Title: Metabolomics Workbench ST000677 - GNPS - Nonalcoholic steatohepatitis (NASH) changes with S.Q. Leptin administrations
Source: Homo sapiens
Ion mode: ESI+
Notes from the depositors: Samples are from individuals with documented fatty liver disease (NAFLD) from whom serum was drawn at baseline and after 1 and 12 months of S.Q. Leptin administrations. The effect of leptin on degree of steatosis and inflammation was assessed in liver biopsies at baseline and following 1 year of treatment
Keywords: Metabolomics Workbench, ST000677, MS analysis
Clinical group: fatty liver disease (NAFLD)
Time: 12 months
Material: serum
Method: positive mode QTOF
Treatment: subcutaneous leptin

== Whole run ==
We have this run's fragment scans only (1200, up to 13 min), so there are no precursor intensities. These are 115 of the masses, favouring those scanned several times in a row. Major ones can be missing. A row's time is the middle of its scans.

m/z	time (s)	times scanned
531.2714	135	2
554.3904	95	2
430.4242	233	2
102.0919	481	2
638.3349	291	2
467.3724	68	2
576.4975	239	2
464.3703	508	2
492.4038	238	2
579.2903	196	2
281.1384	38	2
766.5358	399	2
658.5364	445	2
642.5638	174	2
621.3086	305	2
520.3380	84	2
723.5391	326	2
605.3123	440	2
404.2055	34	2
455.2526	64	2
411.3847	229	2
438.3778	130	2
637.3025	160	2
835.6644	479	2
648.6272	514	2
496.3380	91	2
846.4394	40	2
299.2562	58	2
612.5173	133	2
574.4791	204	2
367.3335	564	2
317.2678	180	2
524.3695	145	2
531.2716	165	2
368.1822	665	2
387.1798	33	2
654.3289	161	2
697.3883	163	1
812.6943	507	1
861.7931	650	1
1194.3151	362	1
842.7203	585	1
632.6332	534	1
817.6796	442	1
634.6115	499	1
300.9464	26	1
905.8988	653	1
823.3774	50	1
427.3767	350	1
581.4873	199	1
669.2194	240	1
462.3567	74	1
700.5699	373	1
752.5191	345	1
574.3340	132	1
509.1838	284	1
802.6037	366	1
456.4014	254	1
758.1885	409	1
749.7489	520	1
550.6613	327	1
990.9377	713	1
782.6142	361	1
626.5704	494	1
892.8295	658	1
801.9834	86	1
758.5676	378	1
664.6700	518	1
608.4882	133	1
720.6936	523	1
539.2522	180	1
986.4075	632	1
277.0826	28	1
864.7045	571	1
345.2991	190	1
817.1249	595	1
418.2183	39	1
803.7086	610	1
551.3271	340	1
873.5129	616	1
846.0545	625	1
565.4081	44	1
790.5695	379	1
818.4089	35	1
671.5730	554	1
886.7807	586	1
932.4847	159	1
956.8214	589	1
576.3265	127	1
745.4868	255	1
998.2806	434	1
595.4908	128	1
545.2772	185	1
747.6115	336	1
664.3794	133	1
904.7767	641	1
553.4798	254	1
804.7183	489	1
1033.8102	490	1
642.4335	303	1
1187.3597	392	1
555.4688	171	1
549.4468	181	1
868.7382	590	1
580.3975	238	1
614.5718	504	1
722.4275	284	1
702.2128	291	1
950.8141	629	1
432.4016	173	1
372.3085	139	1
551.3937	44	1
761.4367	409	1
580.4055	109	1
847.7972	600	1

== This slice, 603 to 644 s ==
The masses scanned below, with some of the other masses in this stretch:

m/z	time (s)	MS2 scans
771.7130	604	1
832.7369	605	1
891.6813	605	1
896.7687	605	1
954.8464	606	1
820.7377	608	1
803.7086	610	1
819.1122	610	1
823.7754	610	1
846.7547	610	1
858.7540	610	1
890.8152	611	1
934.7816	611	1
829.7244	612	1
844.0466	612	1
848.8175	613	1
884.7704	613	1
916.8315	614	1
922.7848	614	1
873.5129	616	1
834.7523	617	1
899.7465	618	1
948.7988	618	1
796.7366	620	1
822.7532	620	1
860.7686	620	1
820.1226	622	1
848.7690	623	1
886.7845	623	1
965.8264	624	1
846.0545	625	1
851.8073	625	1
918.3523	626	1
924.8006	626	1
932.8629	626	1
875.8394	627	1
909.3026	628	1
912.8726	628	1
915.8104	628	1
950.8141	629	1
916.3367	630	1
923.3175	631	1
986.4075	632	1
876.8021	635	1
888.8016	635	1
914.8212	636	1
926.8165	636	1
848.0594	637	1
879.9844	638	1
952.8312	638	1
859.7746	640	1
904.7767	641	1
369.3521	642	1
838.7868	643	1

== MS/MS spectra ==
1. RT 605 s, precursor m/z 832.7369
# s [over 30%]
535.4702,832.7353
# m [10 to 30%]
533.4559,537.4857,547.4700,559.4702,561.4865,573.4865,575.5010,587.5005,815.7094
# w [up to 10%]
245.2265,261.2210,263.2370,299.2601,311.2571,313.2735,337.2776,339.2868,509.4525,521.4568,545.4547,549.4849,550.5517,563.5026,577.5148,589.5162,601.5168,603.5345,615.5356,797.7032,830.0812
[M+NH4]+ of TG 49:3, C52H94O6 (rule-based lipid annotation).
Assigned peaks:
- 533.4559 = C34H61O4+
- 535.4702 = C34H63O4+
- 537.4857 = C34H65O4+
- 545.4547 = C35H61O4+
- 547.4700 = C35H63O4+
- 549.4849 = C35H65O4+
- 559.4702 = C36H63O4+
- 561.4865 = C36H65O4+
- 563.5026 = C36H67O4+
- 573.4865 = C37H65O4+
- 575.5010 = C37H67O4+
- 587.5005 = C38H67O4+
- 589.5162 = C38H69O4+
- 601.5168 = C39H69O4+
- 797.7032 = C52H93O5+ loss of H2O + NH3
- 815.7094 = C52H95O6+ loss of NH3
- 832.7353 = precursor

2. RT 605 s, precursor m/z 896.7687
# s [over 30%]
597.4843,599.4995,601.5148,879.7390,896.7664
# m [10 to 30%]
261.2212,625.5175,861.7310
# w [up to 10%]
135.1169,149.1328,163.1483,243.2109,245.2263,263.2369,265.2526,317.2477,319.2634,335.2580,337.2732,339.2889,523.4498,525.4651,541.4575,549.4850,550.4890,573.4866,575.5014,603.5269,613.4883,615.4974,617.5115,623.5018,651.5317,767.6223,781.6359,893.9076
[M+NH4]+ of TG 54:6, C57H98O6 (rule-based lipid annotation).
Assigned peaks:
- 243.2109 = C18H27+
- 261.2212 = C18H29O+
- 263.2369 = C18H31O+
- 265.2526 = C18H33O+
- 317.2477 = C21H33O2+
- 337.2732 = C21H37O3+
- 339.2889 = C21H39O3+
- 573.4866 = C37H65O4+
- 575.5014 = C37H67O4+
- 597.4843 = C39H65O4+
- 599.4995 = C39H67O4+
- 601.5148 = C39H69O4+
- 623.5018 = C41H67O4+
- 625.5175 = C41H69O4+
- 861.7310 = C57H97O5+ loss of H2O + NH3
- 879.7390 = C57H99O6+ loss of NH3
- 896.7664 = precursor

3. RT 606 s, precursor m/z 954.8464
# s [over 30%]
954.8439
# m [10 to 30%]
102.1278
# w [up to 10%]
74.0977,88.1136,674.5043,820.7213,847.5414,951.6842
Tentative composition C61H112NO6+. A better scan would help confirm this. Estimated probability 0.75.

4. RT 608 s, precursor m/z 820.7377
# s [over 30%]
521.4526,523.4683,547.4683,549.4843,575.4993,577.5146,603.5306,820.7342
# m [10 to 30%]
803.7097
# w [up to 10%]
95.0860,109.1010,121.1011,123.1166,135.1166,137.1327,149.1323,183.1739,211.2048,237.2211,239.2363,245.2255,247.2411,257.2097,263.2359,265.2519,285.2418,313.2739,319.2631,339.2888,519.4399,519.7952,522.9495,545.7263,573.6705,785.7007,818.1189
[M+NH4]+ of TG 48:2, C51H94O6 (rule-based lipid annotation).
Assigned peaks:
- 211.2048 = C14H27O+
- 263.2359 = C18H31O+
- 265.2519 = C18H33O+
- 521.4526 = C33H61O4+
- 523.4683 = C33H63O4+
- 547.4683 = C35H63O4+
- 549.4843 = C35H65O4+
- 575.4993 = C37H67O4+
- 577.5146 = C37H69O4+
- 603.5306 = C39H71O4+
- 785.7007 = C51H93O5+ loss of H2O + NH3
- 803.7097 = C51H95O6+ loss of NH3
- 820.7342 = precursor

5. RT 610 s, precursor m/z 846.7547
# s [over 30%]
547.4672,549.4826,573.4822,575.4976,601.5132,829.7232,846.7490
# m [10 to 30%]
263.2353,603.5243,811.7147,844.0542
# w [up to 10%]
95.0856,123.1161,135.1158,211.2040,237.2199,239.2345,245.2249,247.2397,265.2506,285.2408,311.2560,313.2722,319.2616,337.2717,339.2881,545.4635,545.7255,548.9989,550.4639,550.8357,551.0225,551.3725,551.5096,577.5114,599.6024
Level 3: TG 50:3 | C53H96O6 | [M+NH4]+.
Assigned peaks:
- 211.2040 = C14H27O+
- 245.2249 = C18H29+
- 263.2353 = C18H31O+
- 265.2506 = C18H33O+
- 285.2408 = C17H33O3+
- 339.2881 = C21H39O3+
- 547.4672 = C35H63O4+
- 549.4826 = C35H65O4+
- 603.5243 = C38H69NO4+•
- 811.7147 = C53H95O5+ loss of H2O + NH3
- 829.7232 = C53H97O6+ loss of NH3
- 846.7490 = precursor

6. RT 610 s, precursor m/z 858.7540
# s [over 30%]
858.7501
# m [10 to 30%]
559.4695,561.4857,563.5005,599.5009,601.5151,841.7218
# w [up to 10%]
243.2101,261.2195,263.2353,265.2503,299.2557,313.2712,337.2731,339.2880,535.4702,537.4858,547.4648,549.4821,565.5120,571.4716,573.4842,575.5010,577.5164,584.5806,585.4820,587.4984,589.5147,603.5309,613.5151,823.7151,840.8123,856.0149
Level 3: TG 51:4 | C54H96O6 | [M+NH4]+.
Assigned peaks:
- 261.2195 = C18H29O+
- 299.2557 = C18H35O3+
- 337.2731 = C21H37O3+
- 339.2880 = C21H39O3+
- 537.4858 = C34H65O4+
- 559.4695 = C36H63O4+
- 561.4857 = C36H65O4+
- 563.5005 = C36H67O4+
- 571.4716 = C37H63O4+
- 573.4842 = C37H65O4+
- 575.5010 = C37H67O4+
- 577.5164 = C37H69O4+
- 587.4984 = C38H67O4+
- 599.5009 = C39H67O4+
- 601.5151 = C39H69O4+
- 603.5309 = C39H71O4+
- 823.7151 = C54H95O5+ loss of H2O + NH3
- 841.7218 = C54H97O6+ loss of NH3
- 858.7501 = precursor

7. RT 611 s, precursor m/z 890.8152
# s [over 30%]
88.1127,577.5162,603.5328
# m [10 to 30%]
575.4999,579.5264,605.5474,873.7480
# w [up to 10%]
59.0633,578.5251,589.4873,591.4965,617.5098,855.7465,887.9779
The ion is C56H108NO6+. Estimated probability 1.00.
Assigned peaks:
- 575.4999 = C37H67O4+
- 577.5162 = C37H69O4+
- 591.4965 = C37H67O5+
- 603.5328 = C39H71O4+
- 605.5474 = C39H73O4+

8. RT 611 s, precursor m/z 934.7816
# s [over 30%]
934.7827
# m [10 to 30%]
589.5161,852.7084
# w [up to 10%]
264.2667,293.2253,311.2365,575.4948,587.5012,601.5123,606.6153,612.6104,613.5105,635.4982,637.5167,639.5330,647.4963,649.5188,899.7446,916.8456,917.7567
The ion is C60H104NO6+. Estimated probability 0.99. Likely class: Glycerolipids.
Assigned peaks:
- 311.2365 = C22H31O+
- 587.5012 = C38H67O4+
- 589.5161 = C38H69O4+
- 606.6153 = C40H80NO2+
- 612.6104 = C42H78NO+
- 635.4982 = C42H67O4+
- 637.5167 = C42H69O4+
- 649.5188 = C43H69O4+
- 852.7084 = C54H94NO6+ loss of C6H10
- 917.7567 = C60H101O6+ loss of NH3
- 934.7827 = precursor

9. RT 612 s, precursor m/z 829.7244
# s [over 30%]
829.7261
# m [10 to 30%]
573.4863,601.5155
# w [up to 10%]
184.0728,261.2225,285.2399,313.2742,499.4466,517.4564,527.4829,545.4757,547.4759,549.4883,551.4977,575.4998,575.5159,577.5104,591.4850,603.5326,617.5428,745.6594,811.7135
Elutes with scan 5, and together they fit one molecule, C53H96O6, as [M+NH4]+ there and [M+H]+ here. That would make the ion C53H97O6+.
Assigned peaks:
- 285.2399 = C17H33O3+
- 313.2742 = C19H37O3+
- 499.4466 = C34H59O2+
- 527.4829 = C36H63O2+
- 545.4757 = C32H65O6+
- 549.4883 = C35H65O4+
- 573.4863 = C37H65O4+
- 575.4998 = C37H67O4+
- 601.5155 = C39H69O4+
- 603.5326 = C39H71O4+
- 811.7135 = C53H95O5+ loss of H2O
- 829.7261 = precursor

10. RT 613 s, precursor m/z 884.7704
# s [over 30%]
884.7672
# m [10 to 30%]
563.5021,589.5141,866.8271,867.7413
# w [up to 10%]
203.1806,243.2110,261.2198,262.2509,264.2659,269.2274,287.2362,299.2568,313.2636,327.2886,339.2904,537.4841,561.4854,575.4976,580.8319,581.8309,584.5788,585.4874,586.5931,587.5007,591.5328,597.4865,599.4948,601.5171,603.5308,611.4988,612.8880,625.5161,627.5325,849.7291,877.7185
triacylglycerol; TG 53:5; C56H98O6; [M+NH4]+.
Assigned peaks:
- 261.2198 = C18H29O+
- 262.2509 = C18H32N+
- 287.2362 = C20H31O+
- 339.2904 = C21H39O3+
- 537.4841 = C34H65O4+
- 561.4854 = C36H65O4+
- 563.5021 = C36H67O4+
- 584.5788 = C40H74NO+
- 585.4874 = C38H65O4+
- 586.5931 = C40H76NO+
- 587.5007 = C38H67O4+
- 589.5141 = C38H69O4+
- 591.5328 = C38H71O4+
- 597.4865 = C39H65O4+
- 601.5171 = C39H69O4+
- 603.5308 = C39H71O4+
- 611.4988 = C40H67O4+
- 625.5161 = C41H69O4+
- 627.5325 = C41H71O4+
- 849.7291 = C56H97O5+ loss of H2O + NH3
- 867.7413 = C56H99O6+ loss of NH3
- 884.7672 = precursor

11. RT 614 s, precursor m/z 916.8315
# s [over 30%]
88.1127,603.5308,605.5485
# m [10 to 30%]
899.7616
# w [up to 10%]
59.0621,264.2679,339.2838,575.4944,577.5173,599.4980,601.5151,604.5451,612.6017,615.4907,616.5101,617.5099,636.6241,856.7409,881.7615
The ion is C58H110NO6+. Estimated probability 0.95. Likely class: Glycerolipids.
Assigned peaks:
- 601.5151 = C39H69O4+
- 603.5308 = C39H71O4+
- 605.5485 = C39H73O4+
- 617.5099 = C39H69O5+

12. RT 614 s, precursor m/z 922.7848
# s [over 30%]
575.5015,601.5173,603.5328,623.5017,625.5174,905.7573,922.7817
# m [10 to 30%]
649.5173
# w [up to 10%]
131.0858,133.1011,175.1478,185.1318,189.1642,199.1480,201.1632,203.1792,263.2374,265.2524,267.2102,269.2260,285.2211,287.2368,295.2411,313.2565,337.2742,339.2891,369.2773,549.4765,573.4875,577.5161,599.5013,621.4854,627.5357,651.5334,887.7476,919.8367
triacylglycerol; TG 56:7; C59H100O6; [M+NH4]+.
Assigned peaks:
- 201.1632 = C15H21+
- 203.1792 = C15H23+
- 267.2102 = C20H27+
- 269.2260 = C20H29+
- 285.2211 = C20H29O+
- 287.2368 = C20H31O+
- 337.2742 = C21H37O3+
- 339.2891 = C21H39O3+
- 575.5015 = C37H67O4+
- 577.5161 = C37H69O4+
- 599.5013 = C39H67O4+
- 601.5173 = C39H69O4+
- 603.5328 = C39H71O4+
- 623.5017 = C41H67O4+
- 625.5174 = C41H69O4+
- 627.5357 = C41H71O4+
- 649.5173 = C43H69O4+
- 651.5334 = C43H71O4+
- 887.7476 = C59H99O5+ loss of H2O + NH3
- 905.7573 = C59H101O6+ loss of NH3
- 922.7817 = precursor

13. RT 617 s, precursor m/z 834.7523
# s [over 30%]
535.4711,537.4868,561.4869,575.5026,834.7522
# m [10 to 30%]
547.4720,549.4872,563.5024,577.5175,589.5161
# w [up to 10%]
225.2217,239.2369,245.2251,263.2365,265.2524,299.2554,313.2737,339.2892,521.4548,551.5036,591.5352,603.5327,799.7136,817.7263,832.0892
Lipid: TG 49:2 (C52H96O6, [M+NH4]+).
Assigned peaks:
- 535.4711 = C34H63O4+
- 537.4868 = C34H65O4+
- 547.4720 = C35H63O4+
- 549.4872 = C35H65O4+
- 561.4869 = C36H65O4+
- 563.5024 = C36H67O4+
- 575.5026 = C37H67O4+
- 577.5175 = C37H69O4+
- 589.5161 = C38H69O4+
- 603.5327 = C39H71O4+
- 817.7263 = C52H97O6+ loss of NH3
- 834.7522 = precursor

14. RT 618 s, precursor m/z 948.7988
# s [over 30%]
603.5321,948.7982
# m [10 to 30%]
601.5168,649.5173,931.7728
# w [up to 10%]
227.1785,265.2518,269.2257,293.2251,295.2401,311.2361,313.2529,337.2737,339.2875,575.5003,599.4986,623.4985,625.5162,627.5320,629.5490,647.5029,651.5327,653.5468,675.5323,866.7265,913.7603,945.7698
[M+NH4]+ of TG 58:8, C61H102O6 (rule-based lipid annotation).
Assigned peaks:
- 311.2361 = C22H31O+
- 339.2875 = C21H39O3+
- 575.5003 = C37H67O4+
- 601.5168 = C39H69O4+
- 603.5321 = C39H71O4+
- 625.5162 = C41H69O4+
- 627.5320 = C41H71O4+
- 649.5173 = C43H69O4+
- 651.5327 = C43H71O4+
- 675.5323 = C45H71O4+
- 931.7728 = C61H103O6+ loss of NH3
- 948.7982 = precursor

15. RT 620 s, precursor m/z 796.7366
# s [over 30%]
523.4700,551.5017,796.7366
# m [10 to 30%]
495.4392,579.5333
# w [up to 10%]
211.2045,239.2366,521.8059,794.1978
[M+NH4]+ of TG 46:0, C49H94O6 (rule-based lipid annotation).
Assigned peaks:
- 495.4392 = C31H59O4+
- 523.4700 = C33H63O4+
- 551.5017 = C35H67O4+
- 579.5333 = C37H71O4+
- 796.7366 = precursor

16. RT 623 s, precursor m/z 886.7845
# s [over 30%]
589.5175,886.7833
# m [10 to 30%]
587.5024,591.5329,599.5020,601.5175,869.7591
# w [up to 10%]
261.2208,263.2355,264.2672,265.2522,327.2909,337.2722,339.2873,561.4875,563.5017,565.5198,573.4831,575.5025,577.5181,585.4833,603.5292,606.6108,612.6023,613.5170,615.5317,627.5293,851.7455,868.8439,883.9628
Lipid: TG 53:4 (C56H100O6, [M+NH4]+).
Assigned peaks:
- 563.5017 = C36H67O4+
- 575.5025 = C37H67O4+
- 587.5024 = C38H67O4+
- 589.5175 = C38H69O4+
- 591.5329 = C38H71O4+
- 599.5020 = C39H67O4+
- 601.5175 = C39H69O4+
- 603.5292 = C39H71O4+
- 613.5170 = C40H69O4+
- 627.5293 = C41H71O4+
- 851.7455 = C56H99O5+ loss of H2O + NH3
- 869.7591 = C56H101O6+ loss of NH3
- 886.7833 = precursor

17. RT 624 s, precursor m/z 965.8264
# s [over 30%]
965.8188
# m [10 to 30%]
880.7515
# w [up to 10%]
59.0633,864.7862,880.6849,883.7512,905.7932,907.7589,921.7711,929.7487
The ion is C61H109N2O6+. This ion alone may not settle the call. Estimated probability 0.93.
Assigned peaks:
- 880.7515 = C60H98NO3+
- 905.7932 = C60H105O5+ loss of CH4N2O
- 965.8188 = precursor

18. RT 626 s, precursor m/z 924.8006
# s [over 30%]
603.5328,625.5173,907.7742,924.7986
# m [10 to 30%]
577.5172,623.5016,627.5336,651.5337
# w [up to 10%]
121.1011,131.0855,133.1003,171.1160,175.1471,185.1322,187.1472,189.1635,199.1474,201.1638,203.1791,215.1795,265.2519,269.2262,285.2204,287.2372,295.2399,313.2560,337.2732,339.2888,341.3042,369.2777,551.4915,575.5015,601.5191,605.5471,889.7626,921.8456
Lipid: TG 56:6 (C59H102O6, [M+NH4]+). Only the total of carbons and double bonds is known.
Assigned peaks:
- 203.1791 = C15H23+
- 269.2262 = C20H29+
- 287.2372 = C20H31O+
- 339.2888 = C21H39O3+
- 341.3042 = C21H41O3+
- 577.5172 = C37H69O4+
- 601.5191 = C39H69O4+
- 603.5328 = C39H71O4+
- 605.5471 = C39H73O4+
- 623.5016 = C41H67O4+
- 625.5173 = C41H69O4+
- 627.5336 = C41H71O4+
- 651.5337 = C43H71O4+
- 889.7626 = C59H101O5+ loss of H2O + NH3
- 907.7742 = C59H103O6+ loss of NH3
- 924.7986 = precursor

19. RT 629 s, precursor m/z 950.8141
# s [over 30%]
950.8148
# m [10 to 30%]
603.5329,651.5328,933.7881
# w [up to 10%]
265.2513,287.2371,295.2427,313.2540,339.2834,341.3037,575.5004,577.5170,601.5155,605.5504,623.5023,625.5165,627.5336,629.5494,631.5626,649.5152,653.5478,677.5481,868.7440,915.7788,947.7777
Lipid: TG 58:7 (C61H104O6, [M+NH4]+).
Assigned peaks:
- 313.2540 = C22H33O+
- 577.5170 = C37H69O4+
- 603.5329 = C39H71O4+
- 625.5165 = C41H69O4+
- 627.5336 = C41H71O4+
- 629.5494 = C41H73O4+
- 631.5626 = C41H75O4+
- 649.5152 = C43H69O4+
- 651.5328 = C43H71O4+
- 653.5478 = C43H73O4+
- 677.5481 = C45H73O4+
- 933.7881 = C61H105O6+ loss of NH3
- 950.8148 = precursor

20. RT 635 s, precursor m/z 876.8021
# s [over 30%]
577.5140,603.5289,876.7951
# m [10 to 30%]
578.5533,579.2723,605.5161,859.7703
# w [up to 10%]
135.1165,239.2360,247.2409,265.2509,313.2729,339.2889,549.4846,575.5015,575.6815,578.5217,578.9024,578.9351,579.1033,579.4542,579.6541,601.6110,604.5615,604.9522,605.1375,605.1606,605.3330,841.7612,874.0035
triacylglycerol; TG 52:2; C55H102O6; [M+NH4]+.
Assigned peaks:
- 265.2509 = C18H33O+
- 313.2729 = C19H37O3+
- 339.2889 = C21H39O3+
- 575.5015 = C37H67O4+
- 577.5140 = C37H69O4+
- 578.5533 = C37H72NO3+
- 605.5161 = C38H69O5+
- 859.7703 = C55H103O6+ loss of NH3
- 876.7951 = precursor

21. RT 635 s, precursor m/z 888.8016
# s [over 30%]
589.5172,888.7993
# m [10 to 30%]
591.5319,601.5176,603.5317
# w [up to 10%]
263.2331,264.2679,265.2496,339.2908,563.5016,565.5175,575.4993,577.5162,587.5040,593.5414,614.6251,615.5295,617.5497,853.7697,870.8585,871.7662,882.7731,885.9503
Lipid: TG 53:3 (C56H102O6, [M+NH4]+). Only the total of carbons and double bonds is known.
Assigned peaks:
- 575.4993 = C37H67O4+
- 577.5162 = C37H69O4+
- 587.5040 = C38H67O4+
- 589.5172 = C38H69O4+
- 591.5319 = C38H71O4+
- 601.5176 = C39H69O4+
- 603.5317 = C39H71O4+
- 615.5295 = C40H71O4+
- 888.7993 = precursor

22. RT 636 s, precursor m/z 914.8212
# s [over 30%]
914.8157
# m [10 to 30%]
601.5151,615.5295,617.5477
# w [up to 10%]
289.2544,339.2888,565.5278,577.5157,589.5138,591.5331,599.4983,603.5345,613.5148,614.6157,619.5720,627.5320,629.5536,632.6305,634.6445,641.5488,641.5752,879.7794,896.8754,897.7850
Tentative composition C58H108NO6+.
Assigned peaks:
- 577.5157 = C37H69O4+
- 589.5138 = C38H69O4+
- 591.5331 = C38H71O4+
- 599.4983 = C39H67O4+
- 601.5151 = C39H69O4+
- 603.5345 = C39H71O4+
- 613.5148 = C40H69O4+
- 615.5295 = C40H71O4+
- 617.5477 = C40H73O4+
- 627.5320 = C41H71O4+
- 632.6305 = C42H82NO2+
- 634.6445 = C42H84NO2+
- 641.5488 = C42H73O4+
- 879.7794 = C58H103O5+ loss of H2O + NH3
- 897.7850 = C58H105O6+ loss of NH3
- 914.8157 = precursor

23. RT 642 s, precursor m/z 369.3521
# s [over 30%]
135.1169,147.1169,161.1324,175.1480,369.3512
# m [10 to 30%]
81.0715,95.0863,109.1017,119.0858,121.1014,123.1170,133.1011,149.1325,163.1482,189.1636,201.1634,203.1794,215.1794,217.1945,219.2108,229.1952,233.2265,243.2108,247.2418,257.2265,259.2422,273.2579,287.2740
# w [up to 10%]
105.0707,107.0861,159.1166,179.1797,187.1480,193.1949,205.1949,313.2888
The ion is C27H45+. Estimated probability 1.00.
Assigned peaks:
- 95.0863 = C7H11+
- 105.0707 = C8H9+
- 107.0861 = C8H11+
- 109.1017 = C8H13+
- 119.0858 = C9H11+
- 121.1014 = C9H13+
- 123.1170 = C9H15+
- 133.1011 = C10H13+
- 135.1169 = C10H15+
- 147.1169 = C11H15+
- 149.1325 = C11H17+
- 159.1166 = C12H15+
- 161.1324 = C12H17+
- 163.1482 = C12H19+
- 175.1480 = C13H19+
- 179.1797 = C13H23+
- 187.1480 = C14H19+
- 189.1636 = C14H21+
- 193.1949 = C14H25+
- 201.1634 = C15H21+
- 203.1794 = C15H23+
- 205.1949 = C15H25+
- 215.1794 = C16H23+
- 217.1945 = C16H25+
- 219.2108 = C16H27+
- 229.1952 = C17H25+
- 233.2265 = C17H29+
- 243.2108 = C18H27+
- 247.2418 = C18H31+
- 257.2265 = C19H29+
- 259.2422 = C19H31+
- 273.2579 = C20H33+ loss of C7H12
- 287.2740 = C21H35+ loss of C6H10
- 313.2888 = C23H37+ loss of C4H8
- 369.3512 = precursor

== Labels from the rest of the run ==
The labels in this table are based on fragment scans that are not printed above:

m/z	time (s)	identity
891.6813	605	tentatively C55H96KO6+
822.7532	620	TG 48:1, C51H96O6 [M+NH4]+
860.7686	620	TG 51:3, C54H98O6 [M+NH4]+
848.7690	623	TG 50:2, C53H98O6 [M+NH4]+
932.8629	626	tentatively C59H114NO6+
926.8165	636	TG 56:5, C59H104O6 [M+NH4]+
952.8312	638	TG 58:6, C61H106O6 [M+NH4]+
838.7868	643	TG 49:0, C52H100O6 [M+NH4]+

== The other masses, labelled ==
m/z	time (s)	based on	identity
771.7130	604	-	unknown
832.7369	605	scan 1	TG 49:3, C52H94O6 [M+NH4]+
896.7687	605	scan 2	TG 54:6, C57H98O6 [M+NH4]+
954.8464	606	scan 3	tentatively C61H112NO6+
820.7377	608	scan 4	TG 48:2, C51H94O6 [M+NH4]+
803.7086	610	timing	probably [M+H]+ of the molecule that gives 820.7377 (TG 48:2)
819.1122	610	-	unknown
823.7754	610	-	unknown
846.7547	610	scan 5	TG 50:3, C53H96O6 [M+NH4]+
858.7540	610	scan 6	TG 51:4, C54H96O6 [M+NH4]+
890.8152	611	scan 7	C56H108NO6+
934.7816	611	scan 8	C60H104NO6+
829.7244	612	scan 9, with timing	probably [M+H]+ of the molecule that gives 846.7547 (TG 50:3)
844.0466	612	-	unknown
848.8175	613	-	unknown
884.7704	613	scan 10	TG 53:5, C56H98O6 [M+NH4]+
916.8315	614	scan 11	C58H110NO6+
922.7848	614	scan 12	TG 56:7, C59H100O6 [M+NH4]+
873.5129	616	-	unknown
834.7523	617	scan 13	TG 49:2, C52H96O6 [M+NH4]+
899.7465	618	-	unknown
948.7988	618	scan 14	TG 58:8, C61H102O6 [M+NH4]+
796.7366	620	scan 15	TG 46:0, C49H94O6 [M+NH4]+
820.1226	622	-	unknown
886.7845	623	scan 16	TG 53:4, C56H100O6 [M+NH4]+
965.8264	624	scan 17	probably C61H109N2O6+
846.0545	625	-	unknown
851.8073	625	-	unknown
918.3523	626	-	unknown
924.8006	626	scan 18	TG 56:6, C59H102O6 [M+NH4]+
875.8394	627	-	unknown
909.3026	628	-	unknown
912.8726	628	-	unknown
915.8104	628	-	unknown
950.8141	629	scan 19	TG 58:7, C61H104O6 [M+NH4]+
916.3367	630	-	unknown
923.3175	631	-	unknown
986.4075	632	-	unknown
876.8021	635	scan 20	TG 52:2, C55H102O6 [M+NH4]+
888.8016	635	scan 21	TG 53:3, C56H102O6 [M+NH4]+
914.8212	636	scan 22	tentatively C58H108NO6+
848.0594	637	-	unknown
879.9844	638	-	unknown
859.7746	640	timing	probably [M+H]+ of the molecule that gives 876.8021 (TG 52:2)
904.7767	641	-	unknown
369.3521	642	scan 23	C27H45+

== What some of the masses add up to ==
- At 608 s, 2 masses probably come from one molecule, TG 48:2 (C51H94O6): 820.7377 [M+NH4]+ and 803.7086 [M+H]+.
- At 610 s, 2 masses probably come from one molecule, TG 50:3 (C53H96O6): 846.7547 [M+NH4]+ and 829.7244 [M+H]+.
- At 635 s, 2 masses probably come from one molecule, TG 52:2 (C55H102O6): 876.8021 [M+NH4]+ and 859.7746 [M+H]+.